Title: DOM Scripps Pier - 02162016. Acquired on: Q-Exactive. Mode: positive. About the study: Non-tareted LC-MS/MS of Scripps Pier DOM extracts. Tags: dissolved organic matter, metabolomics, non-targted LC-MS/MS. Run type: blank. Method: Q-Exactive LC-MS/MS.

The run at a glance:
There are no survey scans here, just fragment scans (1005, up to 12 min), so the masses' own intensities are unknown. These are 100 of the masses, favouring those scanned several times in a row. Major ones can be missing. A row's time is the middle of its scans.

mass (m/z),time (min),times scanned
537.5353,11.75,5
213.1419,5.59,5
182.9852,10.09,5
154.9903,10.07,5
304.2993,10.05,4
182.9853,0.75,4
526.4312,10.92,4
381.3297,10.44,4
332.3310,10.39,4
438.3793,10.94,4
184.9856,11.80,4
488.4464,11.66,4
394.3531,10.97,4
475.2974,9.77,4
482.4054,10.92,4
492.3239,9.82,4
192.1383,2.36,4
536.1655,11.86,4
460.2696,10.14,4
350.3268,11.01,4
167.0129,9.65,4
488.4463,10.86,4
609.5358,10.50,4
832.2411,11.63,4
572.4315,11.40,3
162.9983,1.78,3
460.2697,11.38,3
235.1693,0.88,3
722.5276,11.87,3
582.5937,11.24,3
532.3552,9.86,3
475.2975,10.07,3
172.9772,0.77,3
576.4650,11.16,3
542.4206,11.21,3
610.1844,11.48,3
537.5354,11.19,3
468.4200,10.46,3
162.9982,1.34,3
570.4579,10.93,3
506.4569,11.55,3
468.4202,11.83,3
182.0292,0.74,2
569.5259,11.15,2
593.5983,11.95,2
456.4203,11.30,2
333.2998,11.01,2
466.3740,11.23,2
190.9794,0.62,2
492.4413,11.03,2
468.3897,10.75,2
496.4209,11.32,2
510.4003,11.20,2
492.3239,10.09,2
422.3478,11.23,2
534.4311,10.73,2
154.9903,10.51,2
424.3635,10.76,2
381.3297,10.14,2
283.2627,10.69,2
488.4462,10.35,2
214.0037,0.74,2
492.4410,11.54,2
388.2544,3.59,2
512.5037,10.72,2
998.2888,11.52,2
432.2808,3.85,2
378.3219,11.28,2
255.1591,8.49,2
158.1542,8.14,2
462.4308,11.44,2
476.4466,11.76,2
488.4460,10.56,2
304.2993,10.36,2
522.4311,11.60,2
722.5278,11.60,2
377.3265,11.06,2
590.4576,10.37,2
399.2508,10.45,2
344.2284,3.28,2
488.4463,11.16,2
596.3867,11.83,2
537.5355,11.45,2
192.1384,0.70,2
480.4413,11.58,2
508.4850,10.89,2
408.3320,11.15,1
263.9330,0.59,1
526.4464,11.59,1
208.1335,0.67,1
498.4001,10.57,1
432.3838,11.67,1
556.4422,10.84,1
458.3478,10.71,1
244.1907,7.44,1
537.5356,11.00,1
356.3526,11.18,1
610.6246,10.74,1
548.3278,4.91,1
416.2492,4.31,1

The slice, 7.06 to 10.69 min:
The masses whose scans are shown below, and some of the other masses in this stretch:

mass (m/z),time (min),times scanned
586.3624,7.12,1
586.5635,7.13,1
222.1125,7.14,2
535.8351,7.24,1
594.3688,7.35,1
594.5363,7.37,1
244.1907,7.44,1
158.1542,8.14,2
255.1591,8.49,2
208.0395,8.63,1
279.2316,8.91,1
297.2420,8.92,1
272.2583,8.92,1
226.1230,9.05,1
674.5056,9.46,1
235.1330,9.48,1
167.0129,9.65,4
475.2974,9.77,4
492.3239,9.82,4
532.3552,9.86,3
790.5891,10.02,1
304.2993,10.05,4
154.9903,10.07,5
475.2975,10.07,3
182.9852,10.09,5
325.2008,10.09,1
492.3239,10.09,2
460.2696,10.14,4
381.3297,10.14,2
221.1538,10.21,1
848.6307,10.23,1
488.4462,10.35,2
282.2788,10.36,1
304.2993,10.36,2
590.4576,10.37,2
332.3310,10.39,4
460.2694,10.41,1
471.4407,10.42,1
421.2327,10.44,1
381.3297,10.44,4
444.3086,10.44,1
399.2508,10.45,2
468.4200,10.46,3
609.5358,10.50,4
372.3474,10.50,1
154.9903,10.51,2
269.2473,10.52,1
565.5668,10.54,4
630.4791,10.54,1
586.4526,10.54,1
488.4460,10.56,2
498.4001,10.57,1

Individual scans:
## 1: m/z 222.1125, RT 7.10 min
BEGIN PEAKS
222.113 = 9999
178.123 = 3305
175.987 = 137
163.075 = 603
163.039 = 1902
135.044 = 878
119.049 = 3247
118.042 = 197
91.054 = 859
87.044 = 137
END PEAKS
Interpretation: Likely formula C12H15NO3 ([M+H]+, ion C12H16NO3+). (p = 0.84).
Peak formulas, by exact mass:
  87.044 C4H7O2+
  91.054 C7H7+
  119.049 C8H7O+
  135.044 C8H7O2+ loss of C4H9NO
  163.039 C9H7O3+ loss of C3H9N
  163.075 C10H11O2+ loss of C2H5NO
  178.123 C11H16NO+ loss of CO2
  222.113 C12H16NO3+ precursor

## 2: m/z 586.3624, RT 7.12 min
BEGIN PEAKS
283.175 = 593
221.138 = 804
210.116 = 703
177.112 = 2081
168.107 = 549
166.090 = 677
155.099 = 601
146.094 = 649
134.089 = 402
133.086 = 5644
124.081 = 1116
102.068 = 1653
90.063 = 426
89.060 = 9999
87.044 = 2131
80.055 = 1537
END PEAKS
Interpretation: Fragments with one fitting formula: 89.060 C4H9O2+, 87.044 C4H7O2+.

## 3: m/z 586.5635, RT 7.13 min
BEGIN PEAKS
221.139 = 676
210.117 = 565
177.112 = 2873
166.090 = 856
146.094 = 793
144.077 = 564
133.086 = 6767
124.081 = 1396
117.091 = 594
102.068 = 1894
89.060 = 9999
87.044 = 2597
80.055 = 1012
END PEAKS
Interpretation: Fragments with one fitting formula: 89.060 C4H9O2+, 87.044 C4H7O2+.

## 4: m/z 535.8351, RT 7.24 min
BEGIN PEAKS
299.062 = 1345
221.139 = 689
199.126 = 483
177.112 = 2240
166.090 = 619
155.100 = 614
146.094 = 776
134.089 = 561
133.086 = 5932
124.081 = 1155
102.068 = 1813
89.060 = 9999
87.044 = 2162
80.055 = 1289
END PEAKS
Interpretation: Fragments with one fitting formula: 89.060 C4H9O2+, 87.044 C4H7O2+.

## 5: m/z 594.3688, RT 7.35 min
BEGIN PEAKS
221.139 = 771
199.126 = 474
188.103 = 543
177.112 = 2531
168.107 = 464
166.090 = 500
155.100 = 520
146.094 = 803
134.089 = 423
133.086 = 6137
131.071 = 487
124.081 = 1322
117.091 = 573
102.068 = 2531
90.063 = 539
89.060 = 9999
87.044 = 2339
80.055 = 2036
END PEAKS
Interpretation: Tentative composition C25H56NO14+. (p = 0.51).
Peak formulas, by exact mass:
  87.044 C4H7O2+
  89.060 C4H9O2+
  117.091 C6H13O2+
  131.071 C6H11O3+
  133.086 C6H13O3+
  177.112 C8H17O4+
  221.139 C10H21O5+
Ranked candidates for C25H52O14 [M+NH4]+:
  0.11 OCCOCCOCCOCCOCCOCCOCOCCOCCOCCOCCOCCOCCO (in silico)
  0.89 none of these

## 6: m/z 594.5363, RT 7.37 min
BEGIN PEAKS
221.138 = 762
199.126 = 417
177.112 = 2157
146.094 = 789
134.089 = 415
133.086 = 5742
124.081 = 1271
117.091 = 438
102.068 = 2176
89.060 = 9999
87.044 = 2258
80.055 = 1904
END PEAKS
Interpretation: Fragments with one fitting formula: 89.060 C4H9O2+, 87.044 C4H7O2+.

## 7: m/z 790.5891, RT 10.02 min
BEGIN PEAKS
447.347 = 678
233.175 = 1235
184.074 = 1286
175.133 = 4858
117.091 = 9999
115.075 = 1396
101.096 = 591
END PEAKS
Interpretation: Likely CC(O)COC(C)COC(C)COC(C)COC(C)COC(C)COC(C)COC(C)COC(C)COC(C)COC(C)COC(C)COC(C)CO (C39H80O14, [M+NH4]+). (p = 0.75).
Peak formulas, by exact mass:
  101.096 C6H13O+
  115.075 C6H11O2+
  117.091 C6H13O2+
  175.133 C9H19O3+
  233.175 C12H25O4+
Ranked candidates for C39H80O14 [M+NH4]+:
  0.75 CC(O)COC(C)COC(C)COC(C)COC(C)COC(C)COC(C)COC(C)COC(C)COC(C)COC(C)COC(C)COC(C)CO
  0.25 none of these

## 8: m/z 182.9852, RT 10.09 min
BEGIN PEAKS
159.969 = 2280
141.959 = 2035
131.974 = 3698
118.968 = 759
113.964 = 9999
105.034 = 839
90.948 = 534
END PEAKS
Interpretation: Reads as inorganic or metal-containing ion. (p = 0.80)

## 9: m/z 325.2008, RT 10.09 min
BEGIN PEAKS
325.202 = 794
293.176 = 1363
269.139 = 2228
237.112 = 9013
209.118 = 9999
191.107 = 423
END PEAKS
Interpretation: Likely formula C18H28O5 ([M+H]+, ion C18H29O5+). (p = 0.83).
Peak formulas, by exact mass:
  191.107 C12H15O2+
  209.118 C12H17O3+
  237.112 C13H17O4+ loss of C5H12O
  269.139 C14H21O5+ loss of C4H8
  293.176 C17H25O4+ loss of CH4O
  325.202 C18H29O5+ precursor

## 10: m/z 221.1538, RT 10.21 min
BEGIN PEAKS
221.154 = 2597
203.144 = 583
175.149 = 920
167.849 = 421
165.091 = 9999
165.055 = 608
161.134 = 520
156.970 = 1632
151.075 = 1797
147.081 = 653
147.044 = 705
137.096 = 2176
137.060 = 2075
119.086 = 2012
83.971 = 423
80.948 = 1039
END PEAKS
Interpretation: Tentatively 2,6-Di-tert-butyl-1,4-benzoquinone, CC(C)(C)C1=CC(=O)C=C(C(C)(C)C)C1=O (C14H20O2, [M+H]+). (p = 0.62).
Peak formulas, by exact mass:
  119.086 C9H11+
  137.060 C8H9O2+ loss of C6H12
  137.096 C9H13O+ loss of C5H8O
  147.081 C10H11O+ loss of C4H10O
  151.075 C9H11O2+ loss of C5H10
  165.091 C10H13O2+ loss of C4H8
  175.149 C13H19+ loss of CH2O2
  203.144 C14H19O+ loss of H2O
  221.154 C14H21O2+ precursor
Ranked candidates for C14H20O2 [M+H]+:
  0.62 2,6-Di-tert-butyl-1,4-benzoquinone, CC(C)(C)C1=CC(=O)C=C(C(C)(C)C)C1=O
  0.07 CC(C)(C)C1=CC(=O)C(C(C)(C)C)=CC1=O
  0.06 2,2,5,7,8-Pentamethyl-6-chromanol, Cc1c(C)c2c(c(C)c1O)CCC(C)(C)O2
  0.04 2,6-di(butan-2-yl)cyclohexa-2,5-diene-1,4-dione, CCC(C)C1=CC(=O)C=C(C(C)CC)C1=O
  0.21 none of these

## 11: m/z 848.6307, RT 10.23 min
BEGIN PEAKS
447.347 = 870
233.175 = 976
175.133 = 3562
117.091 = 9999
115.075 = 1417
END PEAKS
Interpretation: Likely CC(O)COC(C)COC(C)COC(C)COC(C)COC(C)COC(C)COC(C)COC(C)COC(C)COC(C)COC(C)COC(C)COC(C)CO (C42H86O15, [M+NH4]+). (p = 0.77).
Peak formulas, by exact mass:
  115.075 C6H11O2+
  117.091 C6H13O2+
  175.133 C9H19O3+
  233.175 C12H25O4+
  447.347 C28H47O4+
Ranked candidates for C42H86O15 [M+NH4]+:
  0.77 CC(O)COC(C)COC(C)COC(C)COC(C)COC(C)COC(C)COC(C)COC(C)COC(C)COC(C)COC(C)COC(C)COC(C)CO
  0.23 none of these

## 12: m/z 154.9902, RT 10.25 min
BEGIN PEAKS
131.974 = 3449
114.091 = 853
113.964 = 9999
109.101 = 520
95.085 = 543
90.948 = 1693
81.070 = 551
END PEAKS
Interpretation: Likely iron adduct ion: FeC4H7N2O+. (p = 0.92)

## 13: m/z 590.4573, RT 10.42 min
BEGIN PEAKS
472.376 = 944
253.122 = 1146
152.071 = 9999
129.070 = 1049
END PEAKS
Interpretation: Ranked ion formulas (unconfirmed): C39H60NO3+, score 0.51. Assuming C39H60NO3+: assigned product ions: 472.376 C30H50NO3+, 253.122 C17H17O2+, 152.071 C8H10NO2+, 129.070 C10H9+.

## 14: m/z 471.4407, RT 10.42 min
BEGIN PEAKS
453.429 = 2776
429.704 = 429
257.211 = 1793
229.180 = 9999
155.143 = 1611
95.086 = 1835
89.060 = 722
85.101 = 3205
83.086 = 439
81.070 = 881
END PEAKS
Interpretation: Tentative composition C29H59O4+.
Peak formulas, by exact mass:
  81.070 C6H9+
  83.086 C6H11+
  85.101 C6H13+
  95.086 C7H11+
  155.143 C10H19O+
  229.180 C13H25O3+
  257.211 C15H29O3+
  453.429 C29H57O3+ loss of H2O

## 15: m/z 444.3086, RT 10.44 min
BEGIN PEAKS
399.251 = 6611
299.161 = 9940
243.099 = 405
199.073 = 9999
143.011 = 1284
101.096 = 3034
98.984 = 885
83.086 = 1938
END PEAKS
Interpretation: Likely formula C20H43O7P ([M+NH4]+, ion C20H47NO7P+). (p = 0.85).
Peak formulas, by exact mass:
  83.086 C6H11+
  98.984 H4O4P+
  101.096 C6H13O+
  143.011 C2H8O5P+
  199.073 C6H16O5P+
  243.099 C8H20O6P+
  299.161 C12H28O6P+
  399.251 C18H40O7P+ loss of C2H7N
Ranked candidates for C20H43O7P [M+NH4]+:
  0.10 CCCCCCOCCOP(=O)(OCCOCCCC)OCCOCCCC (in silico)
  0.90 none of these

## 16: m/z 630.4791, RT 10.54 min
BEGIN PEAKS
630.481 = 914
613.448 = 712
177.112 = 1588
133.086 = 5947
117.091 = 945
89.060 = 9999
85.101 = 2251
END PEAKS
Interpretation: [M+NH4]+ of C31H64O11; a weak lead is CCCCCCCCCCCOCCOCCOCCOCCOCCOCCOCCOCCOCCOCCO or something close to it. (p = 0.58).
Peak formulas, by exact mass:
  85.101 C6H13+
  89.060 C4H9O2+
  117.091 C6H13O2+
  133.086 C6H13O3+
  177.112 C8H17O4+
  630.481 C31H68NO11+ precursor

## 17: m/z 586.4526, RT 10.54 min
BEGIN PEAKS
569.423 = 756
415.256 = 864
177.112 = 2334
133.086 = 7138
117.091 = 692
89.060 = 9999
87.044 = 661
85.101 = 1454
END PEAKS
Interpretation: Likely CCCCCCCCCCCOCCOCCOCCOCCOCCOCCOCCOCCOCCO or a close isomer (C29H60O10, [M+NH4]+). (p = 0.70).
Peak formulas, by exact mass:
  85.101 C6H13+
  87.044 C4H7O2+
  89.060 C4H9O2+
  117.091 C6H13O2+
  133.086 C6H13O3+
  177.112 C8H17O4+
  415.256 C18H39O10+
  569.423 C29H61O10+ loss of NH3

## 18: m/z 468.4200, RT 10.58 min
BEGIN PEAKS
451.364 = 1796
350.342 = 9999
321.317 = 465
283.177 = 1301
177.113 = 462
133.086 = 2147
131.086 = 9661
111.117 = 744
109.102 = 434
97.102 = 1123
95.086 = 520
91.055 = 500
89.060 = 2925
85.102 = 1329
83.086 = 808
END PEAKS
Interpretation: Tentative composition C32H54NO+. (p = 0.65).
Peak formulas, by exact mass:
  83.086 C6H11+
  85.102 C6H13+
  91.055 C7H7+
  95.086 C7H11+
  97.102 C7H13+
  109.102 C8H13+
  111.117 C8H15+
  131.086 C10H11+
  321.317 C22H41O+
  350.342 C23H44NO+

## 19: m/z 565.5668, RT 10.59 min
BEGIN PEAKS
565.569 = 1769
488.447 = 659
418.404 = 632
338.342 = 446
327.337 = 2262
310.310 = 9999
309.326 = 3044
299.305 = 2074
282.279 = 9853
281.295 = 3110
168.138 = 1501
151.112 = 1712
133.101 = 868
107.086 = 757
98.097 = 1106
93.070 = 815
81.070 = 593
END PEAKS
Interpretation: Likely N-[2-(hexadecanoylamino)ethyl]octadecanamide, CCCCCCCCCCCCCCCCCC(=O)NCCNC(=O)CCCCCCCCCCCCCCC or a close isomer (C36H72N2O2, [M+H]+). (p = 0.71).
Peak formulas, by exact mass:
  81.070 C6H9+
  93.070 C7H9+
  98.097 C6H12N+
  107.086 C8H11+
  133.101 C10H13+
  151.112 C10H15O+
  168.138 C10H18NO+
  281.295 C18H37N2+
  282.279 C18H36NO+
  299.305 C18H39N2O+
  309.326 C20H41N2+
  310.310 C20H40NO+
  327.337 C20H43N2O+
  338.342 C22H44NO+
  565.569 C36H73N2O2+ precursor

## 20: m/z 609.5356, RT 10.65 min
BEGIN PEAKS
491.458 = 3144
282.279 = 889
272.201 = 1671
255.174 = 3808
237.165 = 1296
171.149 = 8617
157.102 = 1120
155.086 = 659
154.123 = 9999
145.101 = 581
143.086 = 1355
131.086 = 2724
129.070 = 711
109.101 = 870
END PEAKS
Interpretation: Fragments with one fitting formula: 157.102 C12H13+, 155.086 C12H11+, 145.101 C11H13+, 143.086 C11H11+, 131.086 C10H11+, 129.070 C10H9+, 109.101 C8H13+. Ranked ion formulas (unconfirmed): C40H69N2O2+, score 0.34.

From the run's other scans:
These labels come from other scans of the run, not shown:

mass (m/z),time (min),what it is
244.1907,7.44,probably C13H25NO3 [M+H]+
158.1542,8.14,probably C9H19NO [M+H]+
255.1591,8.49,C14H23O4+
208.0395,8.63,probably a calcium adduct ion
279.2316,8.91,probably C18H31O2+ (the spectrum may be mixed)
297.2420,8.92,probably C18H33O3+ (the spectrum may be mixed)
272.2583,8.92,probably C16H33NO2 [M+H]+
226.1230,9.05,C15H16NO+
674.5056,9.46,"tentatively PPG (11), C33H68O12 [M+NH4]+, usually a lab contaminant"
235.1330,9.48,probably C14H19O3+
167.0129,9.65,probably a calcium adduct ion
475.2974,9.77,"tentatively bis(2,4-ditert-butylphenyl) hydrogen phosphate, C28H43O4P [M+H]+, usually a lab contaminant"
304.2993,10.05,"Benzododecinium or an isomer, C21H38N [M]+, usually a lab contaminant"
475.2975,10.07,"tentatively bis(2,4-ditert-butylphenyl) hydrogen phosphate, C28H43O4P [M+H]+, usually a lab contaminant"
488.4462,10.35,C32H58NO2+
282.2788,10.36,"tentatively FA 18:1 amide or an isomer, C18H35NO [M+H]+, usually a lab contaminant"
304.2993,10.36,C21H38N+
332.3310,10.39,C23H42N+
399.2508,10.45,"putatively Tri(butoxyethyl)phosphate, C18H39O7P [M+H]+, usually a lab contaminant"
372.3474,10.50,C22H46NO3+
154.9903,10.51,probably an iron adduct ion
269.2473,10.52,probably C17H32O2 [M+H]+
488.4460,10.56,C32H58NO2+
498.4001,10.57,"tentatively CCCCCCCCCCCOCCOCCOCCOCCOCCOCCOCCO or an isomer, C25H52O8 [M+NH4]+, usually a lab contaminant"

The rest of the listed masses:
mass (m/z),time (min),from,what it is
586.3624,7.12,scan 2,unassigned
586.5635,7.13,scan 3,unassigned
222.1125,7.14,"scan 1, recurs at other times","probably C12H15NO3 [M+H]+ (perhaps background, or a peak's tail)"
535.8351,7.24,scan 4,unassigned
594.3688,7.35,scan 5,tentatively C25H56NO14+
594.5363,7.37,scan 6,unassigned
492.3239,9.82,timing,"probably [M+NH4]+ of the molecule that gives 475.2974 (C28H43O4P), usually a lab contaminant"
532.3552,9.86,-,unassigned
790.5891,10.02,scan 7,"likely CC(O)COC(C)COC(C)COC(C)COC(C)COC(C)COC(C)COC(C)COC(C)COC(C)COC(C)COC(C)COC(C)CO, C39H80O14 [M+NH4]+, usually a lab contaminant"
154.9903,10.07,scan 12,probably an iron adduct ion
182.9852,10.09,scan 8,probably an inorganic or metal-containing ion
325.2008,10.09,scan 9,probably C18H28O5 [M+H]+
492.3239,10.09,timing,"probably [M+NH4]+ of the molecule that gives 475.2975 (C28H43O4P), usually a lab contaminant"
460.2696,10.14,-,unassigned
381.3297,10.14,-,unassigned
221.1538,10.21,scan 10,"tentatively 2,6-Di-tert-butyl-1,4-benzoquinone, C14H20O2 [M+H]+, usually a lab contaminant"
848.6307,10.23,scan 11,"likely CC(O)COC(C)COC(C)COC(C)COC(C)COC(C)COC(C)COC(C)COC(C)COC(C)COC(C)COC(C)COC(C)COC(C)CO, C42H86O15 [M+NH4]+, usually a lab contaminant"
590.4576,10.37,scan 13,unassigned
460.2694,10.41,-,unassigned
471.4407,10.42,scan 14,tentatively C29H59O4+
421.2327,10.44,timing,"probably [M+Na]+ of the molecule that gives 399.2508 (putatively Tri(butoxyethyl)phosphate), usually a lab contaminant"
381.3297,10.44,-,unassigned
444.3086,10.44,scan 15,probably C20H43O7P [M+NH4]+
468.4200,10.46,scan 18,tentatively C32H54NO+
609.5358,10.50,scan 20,unassigned
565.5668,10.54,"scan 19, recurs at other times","likely N-[2-(hexadecanoylamino)ethyl]octadecanamide or an isomer, C36H72N2O2 [M+H]+, usually a lab contaminant (perhaps background, or a peak's tail)"
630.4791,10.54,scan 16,"tentatively CCCCCCCCCCCOCCOCCOCCOCCOCCOCCOCCOCCOCCOCCO or an isomer, C31H64O11 [M+NH4]+, usually a lab contaminant"
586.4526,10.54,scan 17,"likely CCCCCCCCCCCOCCOCCOCCOCCOCCOCCOCCOCCOCCO or an isomer, C29H60O10 [M+NH4]+, usually a lab contaminant"

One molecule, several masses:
- At 9.77 min, 2 masses probably come from one molecule, tentatively bis(2,4-ditert-butylphenyl) hydrogen phosphate (C28H43O4P), usually a lab contaminant: 475.2974 [M+H]+ and 492.3239 [M+NH4]+.
- At 10.07 min, 2 masses probably come from one molecule, tentatively bis(2,4-ditert-butylphenyl) hydrogen phosphate (C28H43O4P), usually a lab contaminant: 475.2975 [M+H]+ and 492.3239 [M+NH4]+.
- At 10.45 min, 2 masses probably come from one molecule, putatively Tri(butoxyethyl)phosphate (C18H39O7P), usually a lab contaminant: 399.2508 [M+H]+ and 421.2327 [M+Na]+.